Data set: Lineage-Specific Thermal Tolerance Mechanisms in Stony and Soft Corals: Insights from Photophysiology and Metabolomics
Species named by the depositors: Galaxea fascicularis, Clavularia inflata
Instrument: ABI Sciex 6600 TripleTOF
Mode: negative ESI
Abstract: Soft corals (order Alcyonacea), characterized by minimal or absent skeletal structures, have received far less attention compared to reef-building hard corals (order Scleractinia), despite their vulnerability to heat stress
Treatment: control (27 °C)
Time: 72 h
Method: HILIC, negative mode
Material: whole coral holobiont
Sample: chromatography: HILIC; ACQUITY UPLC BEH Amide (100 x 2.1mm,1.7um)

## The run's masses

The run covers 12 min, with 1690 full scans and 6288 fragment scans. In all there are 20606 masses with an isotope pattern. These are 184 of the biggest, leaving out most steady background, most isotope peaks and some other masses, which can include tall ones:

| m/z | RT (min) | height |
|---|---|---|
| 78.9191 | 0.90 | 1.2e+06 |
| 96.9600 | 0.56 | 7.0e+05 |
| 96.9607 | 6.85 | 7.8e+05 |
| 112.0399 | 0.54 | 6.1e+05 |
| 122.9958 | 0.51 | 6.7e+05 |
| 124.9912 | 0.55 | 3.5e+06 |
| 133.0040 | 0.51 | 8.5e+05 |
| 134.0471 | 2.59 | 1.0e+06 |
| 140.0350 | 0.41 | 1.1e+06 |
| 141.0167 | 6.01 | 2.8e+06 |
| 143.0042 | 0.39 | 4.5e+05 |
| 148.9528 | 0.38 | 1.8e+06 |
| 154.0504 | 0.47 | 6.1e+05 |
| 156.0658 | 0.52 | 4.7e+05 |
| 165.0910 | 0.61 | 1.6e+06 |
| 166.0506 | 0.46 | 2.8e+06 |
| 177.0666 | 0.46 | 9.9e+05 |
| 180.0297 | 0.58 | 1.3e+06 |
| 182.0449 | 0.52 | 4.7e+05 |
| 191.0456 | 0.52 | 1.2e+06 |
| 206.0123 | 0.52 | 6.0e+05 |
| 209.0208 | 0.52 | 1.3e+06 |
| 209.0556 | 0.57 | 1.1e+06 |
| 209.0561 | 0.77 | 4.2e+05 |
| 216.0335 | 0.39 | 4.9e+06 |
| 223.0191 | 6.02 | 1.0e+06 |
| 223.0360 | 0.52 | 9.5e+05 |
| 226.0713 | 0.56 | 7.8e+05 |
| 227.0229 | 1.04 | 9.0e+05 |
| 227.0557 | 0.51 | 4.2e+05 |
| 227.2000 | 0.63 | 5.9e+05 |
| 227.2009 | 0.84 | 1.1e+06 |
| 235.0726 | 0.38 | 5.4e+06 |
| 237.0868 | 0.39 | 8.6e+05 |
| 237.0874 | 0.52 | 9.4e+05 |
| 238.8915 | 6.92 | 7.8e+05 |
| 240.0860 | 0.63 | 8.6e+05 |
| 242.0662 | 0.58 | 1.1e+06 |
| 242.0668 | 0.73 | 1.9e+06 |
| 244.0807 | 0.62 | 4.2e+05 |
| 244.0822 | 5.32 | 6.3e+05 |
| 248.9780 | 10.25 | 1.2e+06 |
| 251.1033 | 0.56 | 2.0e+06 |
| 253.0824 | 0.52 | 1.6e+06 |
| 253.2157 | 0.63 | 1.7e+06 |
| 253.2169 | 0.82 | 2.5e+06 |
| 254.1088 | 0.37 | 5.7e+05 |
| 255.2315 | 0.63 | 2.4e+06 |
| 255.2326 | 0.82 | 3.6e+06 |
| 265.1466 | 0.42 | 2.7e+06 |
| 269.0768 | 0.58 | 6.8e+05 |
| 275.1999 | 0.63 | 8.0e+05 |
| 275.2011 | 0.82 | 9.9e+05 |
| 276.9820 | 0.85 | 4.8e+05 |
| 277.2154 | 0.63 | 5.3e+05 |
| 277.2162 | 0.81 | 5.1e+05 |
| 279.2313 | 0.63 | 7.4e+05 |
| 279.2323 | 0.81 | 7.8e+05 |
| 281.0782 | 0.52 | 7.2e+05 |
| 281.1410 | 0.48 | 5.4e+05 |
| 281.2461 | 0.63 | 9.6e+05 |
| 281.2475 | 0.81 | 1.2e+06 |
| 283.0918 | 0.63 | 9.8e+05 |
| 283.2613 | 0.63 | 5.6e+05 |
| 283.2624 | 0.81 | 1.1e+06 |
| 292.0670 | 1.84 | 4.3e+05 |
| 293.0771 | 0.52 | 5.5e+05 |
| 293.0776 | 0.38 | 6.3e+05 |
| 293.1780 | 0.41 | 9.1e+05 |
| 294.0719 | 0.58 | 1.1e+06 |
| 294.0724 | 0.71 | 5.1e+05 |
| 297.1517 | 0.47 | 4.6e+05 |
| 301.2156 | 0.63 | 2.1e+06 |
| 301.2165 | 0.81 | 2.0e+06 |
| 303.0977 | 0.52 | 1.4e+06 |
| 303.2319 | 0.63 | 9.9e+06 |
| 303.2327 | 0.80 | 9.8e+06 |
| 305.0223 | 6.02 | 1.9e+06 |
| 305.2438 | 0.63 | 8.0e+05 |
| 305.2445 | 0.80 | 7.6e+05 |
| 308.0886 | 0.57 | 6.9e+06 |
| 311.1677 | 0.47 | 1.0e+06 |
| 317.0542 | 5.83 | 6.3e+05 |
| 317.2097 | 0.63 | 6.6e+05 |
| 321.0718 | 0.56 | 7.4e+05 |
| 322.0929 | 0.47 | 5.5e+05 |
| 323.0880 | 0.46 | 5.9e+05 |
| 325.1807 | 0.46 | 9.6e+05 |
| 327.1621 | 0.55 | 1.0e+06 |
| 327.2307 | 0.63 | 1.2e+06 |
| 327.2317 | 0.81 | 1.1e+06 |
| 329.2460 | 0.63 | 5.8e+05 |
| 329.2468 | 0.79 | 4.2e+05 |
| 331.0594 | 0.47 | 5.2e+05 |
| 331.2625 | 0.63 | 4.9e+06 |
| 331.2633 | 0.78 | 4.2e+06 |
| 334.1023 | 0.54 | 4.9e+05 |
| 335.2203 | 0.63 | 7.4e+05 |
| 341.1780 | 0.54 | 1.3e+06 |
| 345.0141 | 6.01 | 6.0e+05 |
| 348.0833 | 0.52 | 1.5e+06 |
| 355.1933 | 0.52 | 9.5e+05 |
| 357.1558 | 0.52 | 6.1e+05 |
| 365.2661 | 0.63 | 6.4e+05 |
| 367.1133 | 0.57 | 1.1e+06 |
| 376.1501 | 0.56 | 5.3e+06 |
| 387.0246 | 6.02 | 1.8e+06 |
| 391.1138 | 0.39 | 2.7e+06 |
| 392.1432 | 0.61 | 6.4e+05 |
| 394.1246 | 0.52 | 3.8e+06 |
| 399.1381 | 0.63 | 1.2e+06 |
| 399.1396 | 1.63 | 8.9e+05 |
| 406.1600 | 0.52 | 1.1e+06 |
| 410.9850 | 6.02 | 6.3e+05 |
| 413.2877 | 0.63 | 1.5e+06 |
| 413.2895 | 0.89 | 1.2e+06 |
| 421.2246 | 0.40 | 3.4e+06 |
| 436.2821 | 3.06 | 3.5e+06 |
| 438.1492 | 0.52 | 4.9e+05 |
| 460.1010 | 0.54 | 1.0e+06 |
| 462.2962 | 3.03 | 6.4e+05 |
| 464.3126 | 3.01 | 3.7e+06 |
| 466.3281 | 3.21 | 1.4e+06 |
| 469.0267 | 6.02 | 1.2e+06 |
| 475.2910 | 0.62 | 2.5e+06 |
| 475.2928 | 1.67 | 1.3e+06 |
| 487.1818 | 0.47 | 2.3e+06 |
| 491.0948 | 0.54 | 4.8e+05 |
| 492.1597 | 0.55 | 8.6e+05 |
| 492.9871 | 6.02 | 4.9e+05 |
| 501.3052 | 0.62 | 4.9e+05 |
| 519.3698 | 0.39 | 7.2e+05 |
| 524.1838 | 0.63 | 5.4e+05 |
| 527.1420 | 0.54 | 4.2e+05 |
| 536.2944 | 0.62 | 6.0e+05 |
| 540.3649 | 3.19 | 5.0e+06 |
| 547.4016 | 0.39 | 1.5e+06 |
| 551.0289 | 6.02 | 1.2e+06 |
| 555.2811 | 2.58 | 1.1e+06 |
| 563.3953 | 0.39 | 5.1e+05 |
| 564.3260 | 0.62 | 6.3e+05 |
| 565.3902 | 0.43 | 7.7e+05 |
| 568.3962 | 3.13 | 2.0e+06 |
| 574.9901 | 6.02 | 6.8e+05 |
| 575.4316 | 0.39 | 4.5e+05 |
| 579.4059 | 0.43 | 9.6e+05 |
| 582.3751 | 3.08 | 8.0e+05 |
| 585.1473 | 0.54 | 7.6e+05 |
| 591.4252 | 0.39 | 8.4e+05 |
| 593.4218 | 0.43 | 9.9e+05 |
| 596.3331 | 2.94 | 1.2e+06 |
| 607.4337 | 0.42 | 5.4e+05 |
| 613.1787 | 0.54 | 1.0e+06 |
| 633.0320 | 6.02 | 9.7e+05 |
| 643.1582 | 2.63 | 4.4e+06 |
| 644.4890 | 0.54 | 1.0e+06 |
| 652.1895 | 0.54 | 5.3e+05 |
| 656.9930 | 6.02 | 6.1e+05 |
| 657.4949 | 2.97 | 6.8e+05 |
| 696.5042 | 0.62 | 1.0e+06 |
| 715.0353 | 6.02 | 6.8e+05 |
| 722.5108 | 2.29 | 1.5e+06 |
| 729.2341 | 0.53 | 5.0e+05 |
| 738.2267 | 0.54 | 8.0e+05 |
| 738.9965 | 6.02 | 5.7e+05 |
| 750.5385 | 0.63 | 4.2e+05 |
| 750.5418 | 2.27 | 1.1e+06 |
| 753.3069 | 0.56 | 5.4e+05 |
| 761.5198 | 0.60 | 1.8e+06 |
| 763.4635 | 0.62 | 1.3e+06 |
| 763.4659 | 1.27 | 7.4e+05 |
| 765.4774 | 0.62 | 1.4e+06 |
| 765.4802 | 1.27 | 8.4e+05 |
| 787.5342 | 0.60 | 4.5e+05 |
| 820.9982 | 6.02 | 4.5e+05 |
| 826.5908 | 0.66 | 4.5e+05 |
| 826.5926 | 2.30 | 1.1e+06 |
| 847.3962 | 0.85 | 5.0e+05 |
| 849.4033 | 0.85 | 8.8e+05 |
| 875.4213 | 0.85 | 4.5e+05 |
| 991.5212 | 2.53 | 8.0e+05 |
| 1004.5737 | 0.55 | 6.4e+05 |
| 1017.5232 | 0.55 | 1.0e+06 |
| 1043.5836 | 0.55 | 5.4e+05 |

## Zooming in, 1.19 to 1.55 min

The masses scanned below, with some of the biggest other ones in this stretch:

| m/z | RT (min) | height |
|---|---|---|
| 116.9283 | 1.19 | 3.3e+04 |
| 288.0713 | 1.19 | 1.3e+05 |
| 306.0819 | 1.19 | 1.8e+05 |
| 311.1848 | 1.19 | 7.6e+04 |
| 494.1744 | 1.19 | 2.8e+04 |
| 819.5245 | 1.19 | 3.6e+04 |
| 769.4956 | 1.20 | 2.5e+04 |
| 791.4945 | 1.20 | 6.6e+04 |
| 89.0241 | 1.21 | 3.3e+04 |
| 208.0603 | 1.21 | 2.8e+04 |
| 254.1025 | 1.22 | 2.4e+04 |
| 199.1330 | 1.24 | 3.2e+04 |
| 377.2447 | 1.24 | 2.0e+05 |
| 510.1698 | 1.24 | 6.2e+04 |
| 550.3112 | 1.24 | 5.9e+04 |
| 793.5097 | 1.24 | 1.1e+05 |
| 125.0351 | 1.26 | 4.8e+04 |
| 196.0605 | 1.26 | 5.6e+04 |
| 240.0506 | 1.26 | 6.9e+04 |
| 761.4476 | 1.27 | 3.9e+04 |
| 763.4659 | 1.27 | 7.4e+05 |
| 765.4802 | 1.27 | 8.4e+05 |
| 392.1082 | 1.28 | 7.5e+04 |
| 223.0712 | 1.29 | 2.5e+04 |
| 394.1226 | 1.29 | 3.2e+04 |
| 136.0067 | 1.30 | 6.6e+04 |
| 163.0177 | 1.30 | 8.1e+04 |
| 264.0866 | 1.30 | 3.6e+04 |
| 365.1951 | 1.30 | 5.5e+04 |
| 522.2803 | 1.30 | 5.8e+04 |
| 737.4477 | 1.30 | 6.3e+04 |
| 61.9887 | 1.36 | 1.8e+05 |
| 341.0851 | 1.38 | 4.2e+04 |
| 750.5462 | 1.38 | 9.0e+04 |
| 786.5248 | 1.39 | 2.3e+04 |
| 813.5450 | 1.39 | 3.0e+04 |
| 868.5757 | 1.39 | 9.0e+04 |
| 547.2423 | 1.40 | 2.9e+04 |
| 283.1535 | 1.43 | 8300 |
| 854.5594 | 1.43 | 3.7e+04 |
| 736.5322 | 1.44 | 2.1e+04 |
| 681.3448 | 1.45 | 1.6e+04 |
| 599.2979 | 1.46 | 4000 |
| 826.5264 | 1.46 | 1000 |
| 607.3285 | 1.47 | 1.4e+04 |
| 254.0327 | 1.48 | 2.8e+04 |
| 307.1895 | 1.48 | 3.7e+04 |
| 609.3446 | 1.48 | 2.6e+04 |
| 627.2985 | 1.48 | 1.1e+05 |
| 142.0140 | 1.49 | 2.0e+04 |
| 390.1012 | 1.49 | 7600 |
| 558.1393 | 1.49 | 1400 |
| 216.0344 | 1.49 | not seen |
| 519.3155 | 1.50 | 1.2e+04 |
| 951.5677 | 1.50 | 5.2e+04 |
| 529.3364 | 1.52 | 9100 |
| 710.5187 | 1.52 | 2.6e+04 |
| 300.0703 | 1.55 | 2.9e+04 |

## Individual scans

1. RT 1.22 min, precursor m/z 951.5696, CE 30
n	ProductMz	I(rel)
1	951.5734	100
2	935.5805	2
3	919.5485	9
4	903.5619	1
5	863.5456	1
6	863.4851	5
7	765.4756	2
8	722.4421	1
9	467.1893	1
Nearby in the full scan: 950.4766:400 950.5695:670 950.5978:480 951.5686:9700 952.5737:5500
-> Neutral losses: CH4O to 919.5485, CH4S to 903.5619.

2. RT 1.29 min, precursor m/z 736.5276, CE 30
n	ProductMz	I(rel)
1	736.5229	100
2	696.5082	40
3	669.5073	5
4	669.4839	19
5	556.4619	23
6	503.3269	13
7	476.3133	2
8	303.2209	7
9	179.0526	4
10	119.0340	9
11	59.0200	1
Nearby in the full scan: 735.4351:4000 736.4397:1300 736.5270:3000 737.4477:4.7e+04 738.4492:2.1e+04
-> Candidate ion formulas, none certain: C49H70NO4-, score 0.32. Neutral losses: C6H12O6 to 556.4619.

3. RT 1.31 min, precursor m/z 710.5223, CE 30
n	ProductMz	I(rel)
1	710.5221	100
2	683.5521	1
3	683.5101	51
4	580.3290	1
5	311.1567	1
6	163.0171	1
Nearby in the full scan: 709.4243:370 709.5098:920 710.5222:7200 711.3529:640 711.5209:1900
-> Candidate ion formulas, none certain: C40H72NO9-, score 0.23. Neutral losses: HCN to 683.5101.

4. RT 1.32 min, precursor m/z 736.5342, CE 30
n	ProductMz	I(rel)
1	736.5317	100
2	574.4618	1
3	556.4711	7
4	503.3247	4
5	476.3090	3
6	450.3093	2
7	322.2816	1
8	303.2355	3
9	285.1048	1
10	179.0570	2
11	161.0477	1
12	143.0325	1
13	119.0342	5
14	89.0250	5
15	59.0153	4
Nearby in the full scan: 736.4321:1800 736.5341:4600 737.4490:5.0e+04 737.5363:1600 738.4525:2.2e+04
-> Probably HexCer 36:4;O3, C42H75NO9, as [M-H]-.
Peaks:
- 736.5317 C42H74NO9- precursor
- 556.4711 C36H62NO3- (C6H12O6 lost)
- 503.3247 C26H47O9-
- 450.3093 C22H44NO8-
- 303.2355 C20H31O2-
- 179.0570 C6H11O6-
- 119.0342 C4H7O4-
- 89.0250 C3H5O3-
- 59.0153 C2H3O2-

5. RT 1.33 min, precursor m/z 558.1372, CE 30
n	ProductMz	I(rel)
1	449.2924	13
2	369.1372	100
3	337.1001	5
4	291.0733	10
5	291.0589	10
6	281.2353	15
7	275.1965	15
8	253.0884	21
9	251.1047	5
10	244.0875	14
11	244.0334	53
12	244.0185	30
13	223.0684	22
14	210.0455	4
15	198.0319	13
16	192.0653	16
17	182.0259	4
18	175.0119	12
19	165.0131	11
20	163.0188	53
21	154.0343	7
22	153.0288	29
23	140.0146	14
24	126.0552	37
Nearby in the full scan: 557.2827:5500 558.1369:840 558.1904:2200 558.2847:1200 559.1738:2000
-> Candidate ion formulas, none certain: C22H28N3O12S-, score 0.12. The spectrum may be mixed.

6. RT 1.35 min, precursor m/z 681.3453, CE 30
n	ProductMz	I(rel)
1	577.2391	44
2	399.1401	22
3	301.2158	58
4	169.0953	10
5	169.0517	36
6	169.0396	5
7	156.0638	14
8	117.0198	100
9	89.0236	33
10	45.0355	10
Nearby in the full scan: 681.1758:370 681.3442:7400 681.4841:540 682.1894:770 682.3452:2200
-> Fragments with one fitting formula: 89.0236 C3H5O3-, 45.0355 C2H5O-. Often a marker: 89.0236 (lactate); isomers are possible.

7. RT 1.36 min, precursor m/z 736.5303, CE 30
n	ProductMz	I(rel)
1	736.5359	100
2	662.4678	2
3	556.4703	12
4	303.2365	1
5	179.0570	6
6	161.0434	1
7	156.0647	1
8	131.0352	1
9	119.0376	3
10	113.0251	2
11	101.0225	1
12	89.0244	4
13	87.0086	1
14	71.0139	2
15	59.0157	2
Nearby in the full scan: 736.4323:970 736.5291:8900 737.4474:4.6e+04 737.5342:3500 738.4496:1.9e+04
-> Probably HexCer 36:4;O3, C42H75NO9, as [M-H]-.
Peaks:
- 736.5359 C42H74NO9- precursor
- 662.4678 C38H64NO8- (C4H10O lost)
- 556.4703 C36H62NO3- (C6H12O6 lost)
- 179.0570 C6H11O6-
- 156.0647 C7H10NO3-
- 131.0352 C5H7O4-
- 113.0251 C5H5O3-
- 101.0225 C4H5O3-
- 89.0244 C3H5O3-
- 87.0086 C3H3O3-
- 71.0139 C3H3O2-

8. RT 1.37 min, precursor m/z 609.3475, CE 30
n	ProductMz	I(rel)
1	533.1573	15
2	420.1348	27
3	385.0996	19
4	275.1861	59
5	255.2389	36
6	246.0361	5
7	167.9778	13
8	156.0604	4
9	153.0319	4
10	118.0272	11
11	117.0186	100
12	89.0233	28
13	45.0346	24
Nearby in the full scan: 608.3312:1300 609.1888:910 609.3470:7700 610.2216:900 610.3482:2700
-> Fragments with one fitting formula: 89.0233 C3H5O3-, 45.0346 C2H5O-. Often a marker: 89.0233 (lactate); isomers are possible.

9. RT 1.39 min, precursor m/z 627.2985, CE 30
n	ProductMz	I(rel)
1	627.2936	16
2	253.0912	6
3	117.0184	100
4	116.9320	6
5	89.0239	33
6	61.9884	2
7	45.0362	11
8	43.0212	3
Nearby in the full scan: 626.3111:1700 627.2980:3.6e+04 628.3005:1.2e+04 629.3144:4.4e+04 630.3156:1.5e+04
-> Fragments with one fitting formula: 89.0239 C3H5O3-, 45.0362 C2H5O-. Often a marker: 89.0239 (lactate); isomers are possible.

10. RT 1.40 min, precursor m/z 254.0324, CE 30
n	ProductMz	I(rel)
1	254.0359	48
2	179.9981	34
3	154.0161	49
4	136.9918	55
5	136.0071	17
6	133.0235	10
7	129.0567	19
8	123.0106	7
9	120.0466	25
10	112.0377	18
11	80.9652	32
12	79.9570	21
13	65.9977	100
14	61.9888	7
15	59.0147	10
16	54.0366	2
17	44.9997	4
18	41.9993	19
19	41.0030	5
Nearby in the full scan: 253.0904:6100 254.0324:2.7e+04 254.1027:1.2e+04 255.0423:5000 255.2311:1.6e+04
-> Best ion formula, uncertain: C7H12NO7S-. Likely class: Carboxylic acids and derivatives.
Peaks:
- 254.0359 C7H12NO7S- precursor
- 179.9981 C4H6NO5S- (C3H6O2 lost)
- 136.9918 C3H5O4S- (C4H7NO3 lost)
- 136.0071 C3H6NO3S- (C4H6O4 lost)
- 129.0567 C6H9O3- (CH3NO4S lost)
- 123.0106 C3H7O3S- (C4H5NO4 lost)
- 120.0466 C7H6NO-
- 80.9652 HO3S- (C7H11NO4 lost)
- 65.9977 C3NO-
- 59.0147 C2H3O2- (C5H9NO5S lost)
- 44.9997 CHO2-
- 41.9993 CNO-
- 41.0030 C2HO-

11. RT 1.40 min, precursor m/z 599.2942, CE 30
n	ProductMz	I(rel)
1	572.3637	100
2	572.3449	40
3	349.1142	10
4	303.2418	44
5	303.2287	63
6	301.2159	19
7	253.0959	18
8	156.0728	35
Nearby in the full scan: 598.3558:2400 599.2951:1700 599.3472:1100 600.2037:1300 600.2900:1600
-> Best ion formula, uncertain: C31H48ClO9-. Another ion of the same compound would help confirm this. Some main peaks are unassigned, so the spectrum may be mixed. The spectrum may be mixed.

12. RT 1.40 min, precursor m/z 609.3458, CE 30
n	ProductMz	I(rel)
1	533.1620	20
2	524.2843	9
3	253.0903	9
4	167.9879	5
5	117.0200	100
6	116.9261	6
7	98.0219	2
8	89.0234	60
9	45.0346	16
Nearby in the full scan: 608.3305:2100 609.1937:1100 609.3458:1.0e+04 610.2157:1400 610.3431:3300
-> Candidate ion formulas, none certain: C33H53O8S-, score 0.09. Fragments with one fitting formula: 89.0234 C3H5O3-, 45.0346 C2H5O-. Often a marker: 89.0234 (lactate); isomers are possible.

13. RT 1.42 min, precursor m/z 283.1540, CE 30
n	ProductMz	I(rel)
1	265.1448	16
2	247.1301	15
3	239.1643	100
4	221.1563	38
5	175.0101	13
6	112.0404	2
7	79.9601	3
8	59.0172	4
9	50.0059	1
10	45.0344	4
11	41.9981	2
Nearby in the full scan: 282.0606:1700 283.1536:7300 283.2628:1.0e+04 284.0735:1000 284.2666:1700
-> C15H23O5-; most likely C15H24O5 as [M-H]-. No structure assigned.
Peaks:
- 265.1448 C15H21O4- (H2O lost)
- 239.1643 C14H23O3- (CO2 lost)
- 221.1563 C14H21O2- (CH2O3 lost)
Possible structures for C15H24O5 [M-H]- (probability):
- Dayaolingzhilactone A, CC1=C(C)C(O)(CCCCCCCCC(=O)O)OC1=O 0.29
- CC1CCC2(C(C)C(=O)O)OC2C(C)C1CCC(=O)O 0.17
- not listed 0.54

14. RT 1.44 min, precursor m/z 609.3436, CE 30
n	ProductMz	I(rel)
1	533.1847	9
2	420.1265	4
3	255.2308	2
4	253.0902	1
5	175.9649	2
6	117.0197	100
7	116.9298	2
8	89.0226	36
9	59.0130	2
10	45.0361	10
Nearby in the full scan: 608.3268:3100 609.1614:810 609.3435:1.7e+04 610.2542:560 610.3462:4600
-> Candidate ion formulas, none certain: C36H49O8-, score 0.40; C33H53O8S-, score 0.32; C29H53O13-, score 0.27. Fragments with one fitting formula: 89.0226 C3H5O3-, 45.0361 C2H5O-. Often a marker: 89.0226 (lactate); isomers are possible.

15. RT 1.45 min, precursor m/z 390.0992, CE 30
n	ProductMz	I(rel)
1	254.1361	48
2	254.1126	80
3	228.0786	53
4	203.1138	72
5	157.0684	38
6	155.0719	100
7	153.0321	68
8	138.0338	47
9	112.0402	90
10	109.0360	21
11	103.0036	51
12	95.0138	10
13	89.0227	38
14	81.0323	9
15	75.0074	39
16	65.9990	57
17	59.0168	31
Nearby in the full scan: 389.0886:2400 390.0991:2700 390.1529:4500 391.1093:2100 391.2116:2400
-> Fragments with one fitting formula: 103.0036 C3H3O4-, 89.0227 C3H5O3-, 75.0074 C2H3O3-. Often a marker: 89.0227 (lactate); isomers are possible. The spectrum may be mixed.

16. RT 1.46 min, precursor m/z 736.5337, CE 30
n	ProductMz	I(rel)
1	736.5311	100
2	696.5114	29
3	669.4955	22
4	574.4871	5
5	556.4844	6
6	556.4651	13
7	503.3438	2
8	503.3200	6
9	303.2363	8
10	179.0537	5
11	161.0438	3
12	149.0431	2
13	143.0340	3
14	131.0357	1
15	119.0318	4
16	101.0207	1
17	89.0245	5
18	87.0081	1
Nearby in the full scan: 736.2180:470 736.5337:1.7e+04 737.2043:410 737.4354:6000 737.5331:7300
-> Probably HexCer 36:4;O3, C42H75NO9, as [M-H]-. This scan alone may not settle the call.
Peaks:
- 736.5311 C42H74NO9- precursor
- 696.5114 C39H70NO9- (C3H4 lost)
- 669.4955 C38H69O9- (C4H5N lost)
- 574.4871 C36H64NO4- (C6H10O5 lost)
- 556.4844 C40H62N-
- 503.3200 C26H47O9-
- 179.0537 C6H11O6-
- 161.0438 C6H9O5-
- 143.0340 C6H7O4-
- 89.0245 C3H5O3-

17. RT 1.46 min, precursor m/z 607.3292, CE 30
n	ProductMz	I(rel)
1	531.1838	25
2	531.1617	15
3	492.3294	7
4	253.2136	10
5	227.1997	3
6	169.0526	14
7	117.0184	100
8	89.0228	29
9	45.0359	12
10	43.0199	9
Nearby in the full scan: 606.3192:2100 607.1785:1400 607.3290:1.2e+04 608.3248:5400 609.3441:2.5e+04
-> Fragments with one fitting formula: 89.0228 C3H5O3-, 45.0359 C2H5O-, 43.0199 C2H3O-. Often a marker: 89.0228 (lactate); isomers are possible.

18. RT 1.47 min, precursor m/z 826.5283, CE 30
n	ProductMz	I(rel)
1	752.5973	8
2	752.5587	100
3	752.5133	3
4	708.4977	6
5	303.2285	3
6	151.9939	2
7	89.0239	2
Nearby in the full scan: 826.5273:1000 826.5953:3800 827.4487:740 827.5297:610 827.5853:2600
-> Best ion formula, uncertain: C42H75F3NO11-. Another ion of the same compound would help confirm this. Some main peaks are unassigned, so the spectrum may be mixed. The spectrum may be mixed.

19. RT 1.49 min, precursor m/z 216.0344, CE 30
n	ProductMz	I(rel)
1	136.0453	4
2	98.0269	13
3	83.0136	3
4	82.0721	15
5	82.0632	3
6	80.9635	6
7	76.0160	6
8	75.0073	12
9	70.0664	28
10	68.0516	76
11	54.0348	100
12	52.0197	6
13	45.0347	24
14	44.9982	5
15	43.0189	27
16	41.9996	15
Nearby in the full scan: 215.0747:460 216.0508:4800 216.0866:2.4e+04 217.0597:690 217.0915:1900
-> Candidate ion formulas, none certain: C8H10NO4S-, score 0.55. The first would be C8H11NO4S as [M-H]-. Under C8H10NO4S-: assigned product ions: 80.9635 HO3S-, 75.0073 C2H3O3-, 70.0664 C4H8N-, 68.0516 C4H6N-, 54.0348 C3H4N-, 52.0197 C3H2N-, 45.0347 C2H5O-, 44.9982 CHO2-, 43.0189 C2H3O-, 41.9996 CNO-.

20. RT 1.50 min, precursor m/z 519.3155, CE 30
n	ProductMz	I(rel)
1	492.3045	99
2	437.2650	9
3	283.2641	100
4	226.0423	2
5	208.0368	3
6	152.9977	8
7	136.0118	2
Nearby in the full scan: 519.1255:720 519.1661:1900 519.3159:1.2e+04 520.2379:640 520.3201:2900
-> Candidate ion formulas, none certain: C25H48N2O7P-, score 0.08. Neutral losses: HCN to 492.3045.

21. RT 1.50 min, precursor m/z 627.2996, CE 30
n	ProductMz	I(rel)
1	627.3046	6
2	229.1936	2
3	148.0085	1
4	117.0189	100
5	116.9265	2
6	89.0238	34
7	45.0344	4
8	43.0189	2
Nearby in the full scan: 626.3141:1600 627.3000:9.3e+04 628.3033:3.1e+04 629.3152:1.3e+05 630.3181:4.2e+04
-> Candidate ion formulas, none certain: C31H47O13-, score 0.45. Fragments with one fitting formula: 89.0238 C3H5O3-. Often a marker: 89.0238 (lactate); isomers are possible.

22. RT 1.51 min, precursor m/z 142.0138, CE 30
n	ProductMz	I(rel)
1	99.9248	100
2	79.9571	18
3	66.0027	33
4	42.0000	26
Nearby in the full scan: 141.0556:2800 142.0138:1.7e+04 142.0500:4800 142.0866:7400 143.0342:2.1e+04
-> Best ion formula, uncertain: C5H4NO4-. This scan alone may not settle the call. Some main peaks are unassigned, so the spectrum may be mixed.

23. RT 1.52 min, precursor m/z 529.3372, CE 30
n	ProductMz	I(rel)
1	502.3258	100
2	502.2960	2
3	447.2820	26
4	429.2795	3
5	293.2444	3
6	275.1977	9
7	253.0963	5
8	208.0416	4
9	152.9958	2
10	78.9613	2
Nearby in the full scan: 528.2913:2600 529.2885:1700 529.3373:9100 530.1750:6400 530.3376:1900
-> Candidate ion formulas, none certain: C29H45N4O5-, score 0.12. Neutral losses: HCN to 502.3258.

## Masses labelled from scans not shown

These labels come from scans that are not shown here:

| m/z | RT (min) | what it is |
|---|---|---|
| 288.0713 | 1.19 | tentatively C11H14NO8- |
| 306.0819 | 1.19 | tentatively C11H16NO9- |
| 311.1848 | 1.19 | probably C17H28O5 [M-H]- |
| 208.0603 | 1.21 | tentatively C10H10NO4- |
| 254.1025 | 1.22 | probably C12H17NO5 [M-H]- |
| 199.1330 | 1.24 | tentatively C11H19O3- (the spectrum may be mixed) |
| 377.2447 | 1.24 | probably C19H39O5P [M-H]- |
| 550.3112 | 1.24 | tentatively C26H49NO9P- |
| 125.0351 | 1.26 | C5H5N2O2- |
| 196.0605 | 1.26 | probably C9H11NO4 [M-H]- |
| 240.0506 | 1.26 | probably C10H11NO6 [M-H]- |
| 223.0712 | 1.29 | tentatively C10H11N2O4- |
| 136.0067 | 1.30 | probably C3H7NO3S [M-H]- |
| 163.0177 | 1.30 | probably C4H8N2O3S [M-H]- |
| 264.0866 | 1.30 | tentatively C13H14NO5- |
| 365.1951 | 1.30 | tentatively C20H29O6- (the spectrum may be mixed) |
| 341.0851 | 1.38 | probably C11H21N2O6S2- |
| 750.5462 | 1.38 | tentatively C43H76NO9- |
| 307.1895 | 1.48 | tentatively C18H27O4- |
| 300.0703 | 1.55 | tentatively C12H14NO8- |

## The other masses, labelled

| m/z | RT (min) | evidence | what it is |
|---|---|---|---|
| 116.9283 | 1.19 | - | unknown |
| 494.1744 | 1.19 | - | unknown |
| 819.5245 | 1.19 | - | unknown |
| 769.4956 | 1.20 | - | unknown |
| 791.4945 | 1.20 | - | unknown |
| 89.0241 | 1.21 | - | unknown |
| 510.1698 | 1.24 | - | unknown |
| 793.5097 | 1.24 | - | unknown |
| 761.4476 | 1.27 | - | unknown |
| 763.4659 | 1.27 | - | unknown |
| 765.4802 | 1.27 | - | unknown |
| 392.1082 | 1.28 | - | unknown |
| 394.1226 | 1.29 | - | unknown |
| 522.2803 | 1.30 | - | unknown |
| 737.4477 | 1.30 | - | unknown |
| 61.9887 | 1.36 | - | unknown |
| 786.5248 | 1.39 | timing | probably [M+Cl]- of the molecule that gives 750.5462 (tentatively C43H77NO9) |
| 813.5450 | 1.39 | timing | probably [M+NO3]- of the molecule that gives 750.5462 (tentatively C43H77NO9) |
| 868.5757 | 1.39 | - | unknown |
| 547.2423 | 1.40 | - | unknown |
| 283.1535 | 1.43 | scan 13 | probably C15H24O5 [M-H]- |
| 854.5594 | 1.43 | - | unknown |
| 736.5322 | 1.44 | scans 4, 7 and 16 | likely HexCer 36:4;O3, C42H75NO9 [M-H]- |
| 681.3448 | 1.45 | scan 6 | unknown |
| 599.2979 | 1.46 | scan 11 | tentatively C31H48ClO9- (the spectrum may be mixed) |
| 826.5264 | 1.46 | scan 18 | tentatively C42H75F3NO11- (the spectrum may be mixed) |
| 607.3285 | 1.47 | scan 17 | unknown |
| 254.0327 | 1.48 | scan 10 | tentatively C7H12NO7S- |
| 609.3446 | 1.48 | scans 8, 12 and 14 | unknown |
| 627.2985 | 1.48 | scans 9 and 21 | unknown |
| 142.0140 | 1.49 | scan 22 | tentatively C5H4NO4- (the spectrum may be mixed) |
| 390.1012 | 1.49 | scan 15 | unknown |
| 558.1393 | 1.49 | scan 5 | unknown |
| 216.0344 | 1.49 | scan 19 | unknown |
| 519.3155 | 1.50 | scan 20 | unknown |
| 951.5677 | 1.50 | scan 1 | unknown |
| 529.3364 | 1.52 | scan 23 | unknown |
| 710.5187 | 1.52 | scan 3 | unknown |

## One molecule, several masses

- At 1.38 min, 3 masses probably come from one molecule, C43H77NO9: 750.5462 [M-H]-, 786.5248 [M+Cl]- and 813.5450 [M+NO3]-.